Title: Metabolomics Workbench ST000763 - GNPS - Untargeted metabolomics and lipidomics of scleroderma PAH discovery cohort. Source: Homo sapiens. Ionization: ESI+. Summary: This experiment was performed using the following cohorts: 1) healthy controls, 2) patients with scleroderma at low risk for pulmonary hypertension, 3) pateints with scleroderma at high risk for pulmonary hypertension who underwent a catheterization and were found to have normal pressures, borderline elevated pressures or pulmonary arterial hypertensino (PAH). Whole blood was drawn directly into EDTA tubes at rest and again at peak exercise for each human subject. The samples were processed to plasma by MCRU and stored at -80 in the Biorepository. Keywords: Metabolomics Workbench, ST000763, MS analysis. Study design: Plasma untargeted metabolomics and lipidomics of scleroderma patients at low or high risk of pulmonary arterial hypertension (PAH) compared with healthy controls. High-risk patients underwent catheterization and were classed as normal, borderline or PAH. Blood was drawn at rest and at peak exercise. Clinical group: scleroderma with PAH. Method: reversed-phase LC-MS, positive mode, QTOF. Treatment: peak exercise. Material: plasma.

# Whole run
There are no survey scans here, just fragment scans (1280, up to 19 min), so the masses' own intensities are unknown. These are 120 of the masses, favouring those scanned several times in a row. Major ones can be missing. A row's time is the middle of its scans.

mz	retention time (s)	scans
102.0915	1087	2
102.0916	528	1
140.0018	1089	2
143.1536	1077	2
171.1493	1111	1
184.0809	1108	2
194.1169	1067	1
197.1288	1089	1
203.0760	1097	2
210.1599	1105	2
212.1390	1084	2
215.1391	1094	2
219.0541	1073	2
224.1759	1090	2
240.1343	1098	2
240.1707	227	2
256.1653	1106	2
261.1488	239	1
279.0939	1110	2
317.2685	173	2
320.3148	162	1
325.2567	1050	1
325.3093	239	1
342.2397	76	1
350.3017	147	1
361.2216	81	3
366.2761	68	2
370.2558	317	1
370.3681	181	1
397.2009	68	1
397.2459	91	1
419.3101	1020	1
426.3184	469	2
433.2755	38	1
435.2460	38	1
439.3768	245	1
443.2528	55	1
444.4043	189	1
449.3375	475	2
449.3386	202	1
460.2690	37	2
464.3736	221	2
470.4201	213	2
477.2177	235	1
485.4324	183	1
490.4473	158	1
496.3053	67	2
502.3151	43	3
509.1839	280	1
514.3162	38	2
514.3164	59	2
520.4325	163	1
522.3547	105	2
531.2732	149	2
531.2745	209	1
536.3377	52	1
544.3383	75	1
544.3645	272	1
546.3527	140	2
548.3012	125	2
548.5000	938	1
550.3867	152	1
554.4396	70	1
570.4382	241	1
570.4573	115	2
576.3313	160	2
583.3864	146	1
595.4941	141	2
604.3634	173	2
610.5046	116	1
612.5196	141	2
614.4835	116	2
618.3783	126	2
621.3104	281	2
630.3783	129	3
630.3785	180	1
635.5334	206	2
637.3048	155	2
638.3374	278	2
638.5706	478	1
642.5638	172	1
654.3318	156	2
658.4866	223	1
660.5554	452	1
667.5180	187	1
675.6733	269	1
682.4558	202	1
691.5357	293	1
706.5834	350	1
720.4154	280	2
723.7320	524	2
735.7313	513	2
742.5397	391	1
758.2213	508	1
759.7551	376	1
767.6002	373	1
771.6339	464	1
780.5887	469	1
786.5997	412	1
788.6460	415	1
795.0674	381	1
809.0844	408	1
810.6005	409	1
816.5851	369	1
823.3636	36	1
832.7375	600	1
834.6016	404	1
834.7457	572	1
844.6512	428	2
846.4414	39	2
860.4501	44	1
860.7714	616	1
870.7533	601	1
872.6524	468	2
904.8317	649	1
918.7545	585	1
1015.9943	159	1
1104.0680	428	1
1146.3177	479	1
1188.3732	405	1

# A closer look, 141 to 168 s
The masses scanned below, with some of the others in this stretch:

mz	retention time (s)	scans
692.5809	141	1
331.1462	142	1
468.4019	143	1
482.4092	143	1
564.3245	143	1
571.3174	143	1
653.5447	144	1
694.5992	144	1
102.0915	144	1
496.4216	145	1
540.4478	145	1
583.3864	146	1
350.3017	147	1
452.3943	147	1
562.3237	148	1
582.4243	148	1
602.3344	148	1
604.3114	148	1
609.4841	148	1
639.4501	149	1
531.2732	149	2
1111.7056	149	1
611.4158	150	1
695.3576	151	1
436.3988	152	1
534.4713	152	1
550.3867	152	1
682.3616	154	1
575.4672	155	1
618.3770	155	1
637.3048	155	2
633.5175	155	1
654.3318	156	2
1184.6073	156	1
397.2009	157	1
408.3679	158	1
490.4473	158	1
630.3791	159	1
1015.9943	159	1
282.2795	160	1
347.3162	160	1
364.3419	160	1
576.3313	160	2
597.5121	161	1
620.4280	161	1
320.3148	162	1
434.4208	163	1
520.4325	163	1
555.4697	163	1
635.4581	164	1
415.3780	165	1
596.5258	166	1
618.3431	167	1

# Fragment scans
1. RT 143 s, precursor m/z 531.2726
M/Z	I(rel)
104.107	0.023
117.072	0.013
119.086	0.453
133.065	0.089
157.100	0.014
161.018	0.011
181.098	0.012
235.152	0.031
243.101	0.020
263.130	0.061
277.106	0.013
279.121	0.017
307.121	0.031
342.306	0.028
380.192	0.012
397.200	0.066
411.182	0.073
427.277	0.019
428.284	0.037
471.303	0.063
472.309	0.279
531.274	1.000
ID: Small ions: 119.086 C9H11+, 104.107 C5H14NO+.

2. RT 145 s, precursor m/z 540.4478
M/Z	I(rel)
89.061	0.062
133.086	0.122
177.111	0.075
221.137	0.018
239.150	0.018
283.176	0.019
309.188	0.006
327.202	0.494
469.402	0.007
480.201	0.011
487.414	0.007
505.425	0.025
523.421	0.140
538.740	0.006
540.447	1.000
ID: Neutral losses: NH3 to 523.421. C28H62NO8+; most likely C28H58O8 as [M+NH4]+. No structure assigned. (p = 0.87).
Possible structures for C28H58O8 [M+NH4]+ (probability):
  0.26 CCCCCCCCCCCCCCOCCOCCOCCOCCOCCOCCOCCO
  0.06 CCCCCCCCCCCCC(C)OCCOCCOCCOCCOCCOCCOCCO (in silico)
  0.68 other

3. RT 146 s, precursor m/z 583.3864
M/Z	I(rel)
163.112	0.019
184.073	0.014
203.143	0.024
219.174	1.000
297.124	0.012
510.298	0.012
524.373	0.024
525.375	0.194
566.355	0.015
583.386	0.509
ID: Ion formula probably C33H51N4O5+. (p = 0.57).
Possible structures for C33H47N3O5 [M+NH4]+ (probability):
  0.46 CC(C)(C)c1cc(Cn2c(=O)[nH]c(=O)n(Cc3cc(C(C)(C)C)c(O)c(C(C)(C)C)c3)c2=O)cc(C(C)(C)C)c1O
  0.54 other

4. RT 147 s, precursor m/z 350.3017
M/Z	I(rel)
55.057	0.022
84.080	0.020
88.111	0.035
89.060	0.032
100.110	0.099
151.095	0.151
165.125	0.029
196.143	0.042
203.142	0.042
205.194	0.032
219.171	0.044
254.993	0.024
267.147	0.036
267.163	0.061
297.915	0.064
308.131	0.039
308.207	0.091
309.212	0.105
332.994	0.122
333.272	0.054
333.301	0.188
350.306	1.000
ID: Small ions: 89.060 C4H9O2+, 84.080 C5H10N+. Often a marker: 89.060 (polyethylene glycol unit); isomers are possible.

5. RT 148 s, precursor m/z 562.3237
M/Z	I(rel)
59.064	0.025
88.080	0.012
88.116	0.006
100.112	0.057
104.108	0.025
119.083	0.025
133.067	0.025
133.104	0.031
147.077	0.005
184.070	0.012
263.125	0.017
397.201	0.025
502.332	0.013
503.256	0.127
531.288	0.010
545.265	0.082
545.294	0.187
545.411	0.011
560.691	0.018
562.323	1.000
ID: Small ions: 104.108 C5H14NO+, 100.112 C6H14N+.

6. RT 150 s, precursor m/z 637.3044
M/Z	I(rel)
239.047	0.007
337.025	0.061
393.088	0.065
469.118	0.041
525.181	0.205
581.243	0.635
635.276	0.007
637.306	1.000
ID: Neutral losses: C4H8 to 581.243. Ion formula probably C33H51O8P2+. Another ion of the same compound would help confirm this. (p = 0.76)

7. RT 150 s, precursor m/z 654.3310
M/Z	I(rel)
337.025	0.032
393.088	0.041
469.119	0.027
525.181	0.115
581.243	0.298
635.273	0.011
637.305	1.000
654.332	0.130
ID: Neutral losses: NH3 to 637.305. Fragments: 637.305 C33H51O8P2+, 581.243 C29H43O8P2+. [M+NH4]+ of C33H50O8P2; best candidate, uncertain: CC(C)(C)c1ccc(OP2(=O)OCC3(CO2)COP(=O)(Oc2ccc(C(C)(C)C)cc2C(C)(C)C)OC3)c(C(C)(C)C)c1. (p = 0.63).
Possible structures for C33H50O8P2 [M+NH4]+ (probability):
  0.63 CC(C)(C)c1ccc(OP2(=O)OCC3(CO2)COP(=O)(Oc2ccc(C(C)(C)C)cc2C(C)(C)C)OC3)c(C(C)(C)C)c1
  0.37 other

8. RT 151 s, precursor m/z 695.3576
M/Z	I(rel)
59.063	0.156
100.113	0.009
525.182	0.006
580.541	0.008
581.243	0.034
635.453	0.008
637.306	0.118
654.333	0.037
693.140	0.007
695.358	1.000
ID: Ion formula probably C35H57N2O8P2+. Another ion of the same compound would help confirm this. (p = 0.76)

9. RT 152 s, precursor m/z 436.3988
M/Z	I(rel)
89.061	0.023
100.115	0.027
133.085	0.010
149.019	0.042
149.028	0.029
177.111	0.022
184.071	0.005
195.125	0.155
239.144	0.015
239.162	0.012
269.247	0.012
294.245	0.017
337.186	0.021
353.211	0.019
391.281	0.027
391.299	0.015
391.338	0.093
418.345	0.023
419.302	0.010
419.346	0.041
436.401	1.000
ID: Ion formula probably C24H54NO5+.

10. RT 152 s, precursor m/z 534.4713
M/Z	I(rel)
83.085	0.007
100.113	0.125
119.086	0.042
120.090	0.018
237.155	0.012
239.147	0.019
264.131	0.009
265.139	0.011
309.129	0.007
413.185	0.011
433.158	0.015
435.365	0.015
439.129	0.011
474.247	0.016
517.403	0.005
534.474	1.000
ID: Small ions: 119.086 C9H11+, 100.113 C6H14N+, 83.085 C6H11+.

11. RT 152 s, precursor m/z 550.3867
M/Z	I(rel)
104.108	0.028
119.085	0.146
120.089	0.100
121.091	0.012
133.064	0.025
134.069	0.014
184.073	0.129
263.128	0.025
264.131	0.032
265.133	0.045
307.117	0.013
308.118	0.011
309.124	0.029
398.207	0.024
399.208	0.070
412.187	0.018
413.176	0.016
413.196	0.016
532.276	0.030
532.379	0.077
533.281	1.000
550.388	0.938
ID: Fragments: 532.379 C28H55NO6P+, 184.073 C5H15NO4P+, 119.085 C9H11+. Composition C28H57NO7P+; not identified further.

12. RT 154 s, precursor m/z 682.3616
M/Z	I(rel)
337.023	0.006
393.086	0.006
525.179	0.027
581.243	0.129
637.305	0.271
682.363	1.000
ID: Neutral losses: C2H7N to 637.305. Ranked ion formulas (unconfirmed): C31H56NO15+ 0.25.

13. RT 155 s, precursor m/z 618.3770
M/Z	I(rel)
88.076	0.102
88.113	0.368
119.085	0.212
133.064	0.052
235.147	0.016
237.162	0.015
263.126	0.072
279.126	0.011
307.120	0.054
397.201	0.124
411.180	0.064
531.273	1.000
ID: Small ions: 119.085 C9H11+, 88.113 C5H14N+, 88.076 C4H10NO+. Ranked ion formulas (unconfirmed): C31H57NO9P+ 0.23.

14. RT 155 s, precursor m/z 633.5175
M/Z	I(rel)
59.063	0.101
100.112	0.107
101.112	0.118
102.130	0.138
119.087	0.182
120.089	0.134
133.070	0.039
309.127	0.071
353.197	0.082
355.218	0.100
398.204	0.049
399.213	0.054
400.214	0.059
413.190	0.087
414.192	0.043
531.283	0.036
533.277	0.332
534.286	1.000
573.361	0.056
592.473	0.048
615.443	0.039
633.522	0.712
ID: Small ions: 119.087 C9H11+, 100.112 C6H14N+.

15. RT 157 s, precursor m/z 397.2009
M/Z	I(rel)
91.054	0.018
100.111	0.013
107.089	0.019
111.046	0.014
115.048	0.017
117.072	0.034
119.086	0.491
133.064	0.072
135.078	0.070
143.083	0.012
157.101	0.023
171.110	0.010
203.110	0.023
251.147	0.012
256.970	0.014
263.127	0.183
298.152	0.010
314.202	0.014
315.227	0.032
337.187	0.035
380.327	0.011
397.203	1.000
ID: Composition C24H29O5+; not identified further. A better scan would help confirm this. (p = 0.96)

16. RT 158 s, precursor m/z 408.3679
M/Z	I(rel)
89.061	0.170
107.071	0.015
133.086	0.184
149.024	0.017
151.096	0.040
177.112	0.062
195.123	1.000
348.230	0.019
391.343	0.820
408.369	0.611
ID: Neutral losses: NH3 to 391.343. Tentatively 2-[2-[2-(2-tetradecoxyethoxy)ethoxy]ethoxy]ethanol, CCCCCCCCCCCCCCOCCOCCOCCOCCO or a related isomer (C22H46O5, [M+NH4]+). (p = 0.51)

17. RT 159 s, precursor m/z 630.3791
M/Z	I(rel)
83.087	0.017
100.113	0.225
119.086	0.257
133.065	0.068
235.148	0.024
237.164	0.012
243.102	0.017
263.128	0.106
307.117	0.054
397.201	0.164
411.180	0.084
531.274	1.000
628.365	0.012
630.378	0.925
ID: Small ions: 119.086 C9H11+, 100.113 C6H14N+. Ranked ion formulas (unconfirmed): C39H52NO6+ 0.17.

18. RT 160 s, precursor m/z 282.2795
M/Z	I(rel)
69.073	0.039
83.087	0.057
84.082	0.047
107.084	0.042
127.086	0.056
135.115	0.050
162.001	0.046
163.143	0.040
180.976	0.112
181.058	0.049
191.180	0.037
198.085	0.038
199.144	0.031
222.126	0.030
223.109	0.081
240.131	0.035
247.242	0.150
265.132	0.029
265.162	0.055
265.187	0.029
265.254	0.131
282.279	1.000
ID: Neutral losses: NH3 to 265.254, H2O + NH3 to 247.242. Fragment formulas: 265.254 C18H33O+, 247.242 C18H31+. Ion formula probably C18H36NO+.

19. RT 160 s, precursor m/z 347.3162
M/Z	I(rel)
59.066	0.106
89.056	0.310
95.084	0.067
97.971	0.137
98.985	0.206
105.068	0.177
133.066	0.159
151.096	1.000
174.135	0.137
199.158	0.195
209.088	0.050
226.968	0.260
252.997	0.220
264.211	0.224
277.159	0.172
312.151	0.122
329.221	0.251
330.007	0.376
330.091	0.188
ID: Composition C20H43O4+; not identified further. A better scan would help confirm this.

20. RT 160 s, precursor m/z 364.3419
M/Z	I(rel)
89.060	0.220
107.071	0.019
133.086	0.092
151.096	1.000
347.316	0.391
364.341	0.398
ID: Neutral losses: NH3 to 347.316. Assigned product ions: 347.316 C20H43O4+, 151.096 C6H15O4+. Likely 2-[2-(2-tetradecoxyethoxy)ethoxy]ethanol, CCCCCCCCCCCCCCOCCOCCOCCO or a close isomer (C20H42O4, [M+NH4]+). (p = 0.72)

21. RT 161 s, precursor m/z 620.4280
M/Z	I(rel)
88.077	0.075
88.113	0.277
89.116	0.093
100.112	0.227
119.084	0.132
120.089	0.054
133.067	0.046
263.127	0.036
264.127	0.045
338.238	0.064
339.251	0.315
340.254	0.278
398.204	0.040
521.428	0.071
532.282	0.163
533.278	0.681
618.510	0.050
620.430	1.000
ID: Small ions: 100.112 C6H14N+, 88.113 C5H14N+, 88.077 C4H10NO+.

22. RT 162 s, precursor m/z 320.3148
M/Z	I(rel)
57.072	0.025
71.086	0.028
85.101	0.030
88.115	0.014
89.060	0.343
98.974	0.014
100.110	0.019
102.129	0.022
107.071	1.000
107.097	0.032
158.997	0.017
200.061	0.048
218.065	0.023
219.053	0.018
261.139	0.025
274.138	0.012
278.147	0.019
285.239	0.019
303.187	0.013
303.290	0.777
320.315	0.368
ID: Fragments: 303.290 C18H39O3+, 107.071 C4H11O3+. Tentatively 2-(2-tetradecoxyethoxy)ethanol, CCCCCCCCCCCCCCOCCOCCO or a related isomer (C18H38O3, [M+NH4]+). (p = 0.62)

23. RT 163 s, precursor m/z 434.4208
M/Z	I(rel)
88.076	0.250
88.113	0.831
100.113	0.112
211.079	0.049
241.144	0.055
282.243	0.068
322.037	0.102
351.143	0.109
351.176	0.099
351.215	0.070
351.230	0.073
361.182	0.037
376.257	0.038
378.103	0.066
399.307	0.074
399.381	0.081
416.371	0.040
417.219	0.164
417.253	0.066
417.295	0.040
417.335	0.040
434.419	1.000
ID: Small ions: 88.113 C5H14N+, 88.076 C4H10NO+.

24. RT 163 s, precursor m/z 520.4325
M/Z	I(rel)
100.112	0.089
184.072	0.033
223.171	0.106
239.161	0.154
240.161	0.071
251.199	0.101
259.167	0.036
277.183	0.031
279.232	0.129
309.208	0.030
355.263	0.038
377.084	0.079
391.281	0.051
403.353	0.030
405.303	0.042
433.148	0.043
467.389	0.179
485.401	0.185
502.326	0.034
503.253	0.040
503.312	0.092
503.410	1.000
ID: Small ions: 100.112 C6H14N+. Ranked ion formulas (unconfirmed): C32H58NO4+ 0.17.

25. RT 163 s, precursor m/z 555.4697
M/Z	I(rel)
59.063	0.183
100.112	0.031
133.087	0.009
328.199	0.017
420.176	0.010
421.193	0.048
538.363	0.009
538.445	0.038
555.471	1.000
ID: Neutral losses: NH3 to 538.445. Small ions: 100.112 C6H14N+.

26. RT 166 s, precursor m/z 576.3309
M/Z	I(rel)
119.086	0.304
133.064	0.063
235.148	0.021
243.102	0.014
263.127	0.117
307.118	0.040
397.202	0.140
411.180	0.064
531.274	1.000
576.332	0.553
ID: Neutral losses: C2H7N to 531.274. Small ions: 119.086 C9H11+. Ranked ion formulas (unconfirmed): C35H46NO6+ 0.25; C28H51NO9P+ 0.19.

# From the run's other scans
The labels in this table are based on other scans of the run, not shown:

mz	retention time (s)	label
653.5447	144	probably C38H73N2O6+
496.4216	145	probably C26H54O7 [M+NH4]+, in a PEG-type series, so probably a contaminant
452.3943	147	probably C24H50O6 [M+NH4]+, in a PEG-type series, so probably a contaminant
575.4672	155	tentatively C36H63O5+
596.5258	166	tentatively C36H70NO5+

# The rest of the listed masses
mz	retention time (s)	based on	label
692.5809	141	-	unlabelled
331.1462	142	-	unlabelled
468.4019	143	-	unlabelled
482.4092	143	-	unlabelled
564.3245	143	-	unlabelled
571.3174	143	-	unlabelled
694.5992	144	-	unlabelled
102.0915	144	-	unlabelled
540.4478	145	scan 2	probably C28H58O8 [M+NH4]+, in a PEG-type series, so probably a contaminant
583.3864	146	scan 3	tentatively C33H51N4O5+
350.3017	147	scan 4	unlabelled
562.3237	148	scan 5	unlabelled
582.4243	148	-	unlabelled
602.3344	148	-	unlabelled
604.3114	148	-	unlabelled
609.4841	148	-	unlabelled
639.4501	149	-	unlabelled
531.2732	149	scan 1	unlabelled
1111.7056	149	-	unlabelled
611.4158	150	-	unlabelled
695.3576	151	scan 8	tentatively C35H57N2O8P2+
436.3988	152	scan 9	tentatively C24H54NO5+
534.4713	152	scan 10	unlabelled
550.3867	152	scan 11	probably C28H57NO7P+
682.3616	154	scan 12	unlabelled
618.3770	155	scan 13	unlabelled
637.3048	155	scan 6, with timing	probably [M+H]+ of the molecule that gives 654.3318 (C33H50O8P2), usually a lab contaminant
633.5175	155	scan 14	unlabelled
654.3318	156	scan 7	tentatively CC(C)(C)c1ccc(OP2(=O)OCC3(CO2)COP(=O)(Oc2ccc(C(C)(C)C)cc2C(C)(C)C)OC3)c(C(C)(C)C)c1, C33H50O8P2 [M+NH4]+, usually a lab contaminant
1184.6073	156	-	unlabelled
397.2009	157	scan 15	probably C24H29O5+
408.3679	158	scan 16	tentatively 2-[2-[2-(2-tetradecoxyethoxy)ethoxy]ethoxy]ethanol or an isomer, C22H46O5 [M+NH4]+, usually a lab contaminant
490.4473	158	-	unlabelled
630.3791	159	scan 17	unlabelled
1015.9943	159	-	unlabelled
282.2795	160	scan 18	tentatively C18H36NO+
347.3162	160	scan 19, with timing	probably [M+H]+ of the molecule that gives 364.3419 (likely 2-[2-(2-tetradecoxyethoxy)ethoxy]ethanol or an isomer), usually a lab contaminant
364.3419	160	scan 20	likely 2-[2-(2-tetradecoxyethoxy)ethoxy]ethanol or an isomer, C20H42O4 [M+NH4]+, usually a lab contaminant
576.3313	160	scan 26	unlabelled
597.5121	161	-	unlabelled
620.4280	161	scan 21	unlabelled
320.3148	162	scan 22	tentatively 2-(2-tetradecoxyethoxy)ethanol or an isomer, C18H38O3 [M+NH4]+, usually a lab contaminant
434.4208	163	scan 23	unlabelled
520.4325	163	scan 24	unlabelled
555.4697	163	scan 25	unlabelled
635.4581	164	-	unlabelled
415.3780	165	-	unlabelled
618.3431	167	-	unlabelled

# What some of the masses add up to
- At 156 s, 2 masses probably come from one molecule, tentatively CC(C)(C)c1ccc(OP2(=O)OCC3(CO2)COP(=O)(Oc2ccc(C(C)(C)C)cc2C(C)(C)C)OC3)c(C(C)(C)C)c1 (C33H50O8P2), usually a lab contaminant: 654.3318 [M+NH4]+ and 637.3048 [M+H]+.
- At 160 s, 2 masses probably come from one molecule, likely 2-[2-(2-tetradecoxyethoxy)ethoxy]ethanol or an isomer (C20H42O4), usually a lab contaminant: 364.3419 [M+NH4]+ and 347.3162 [M+H]+.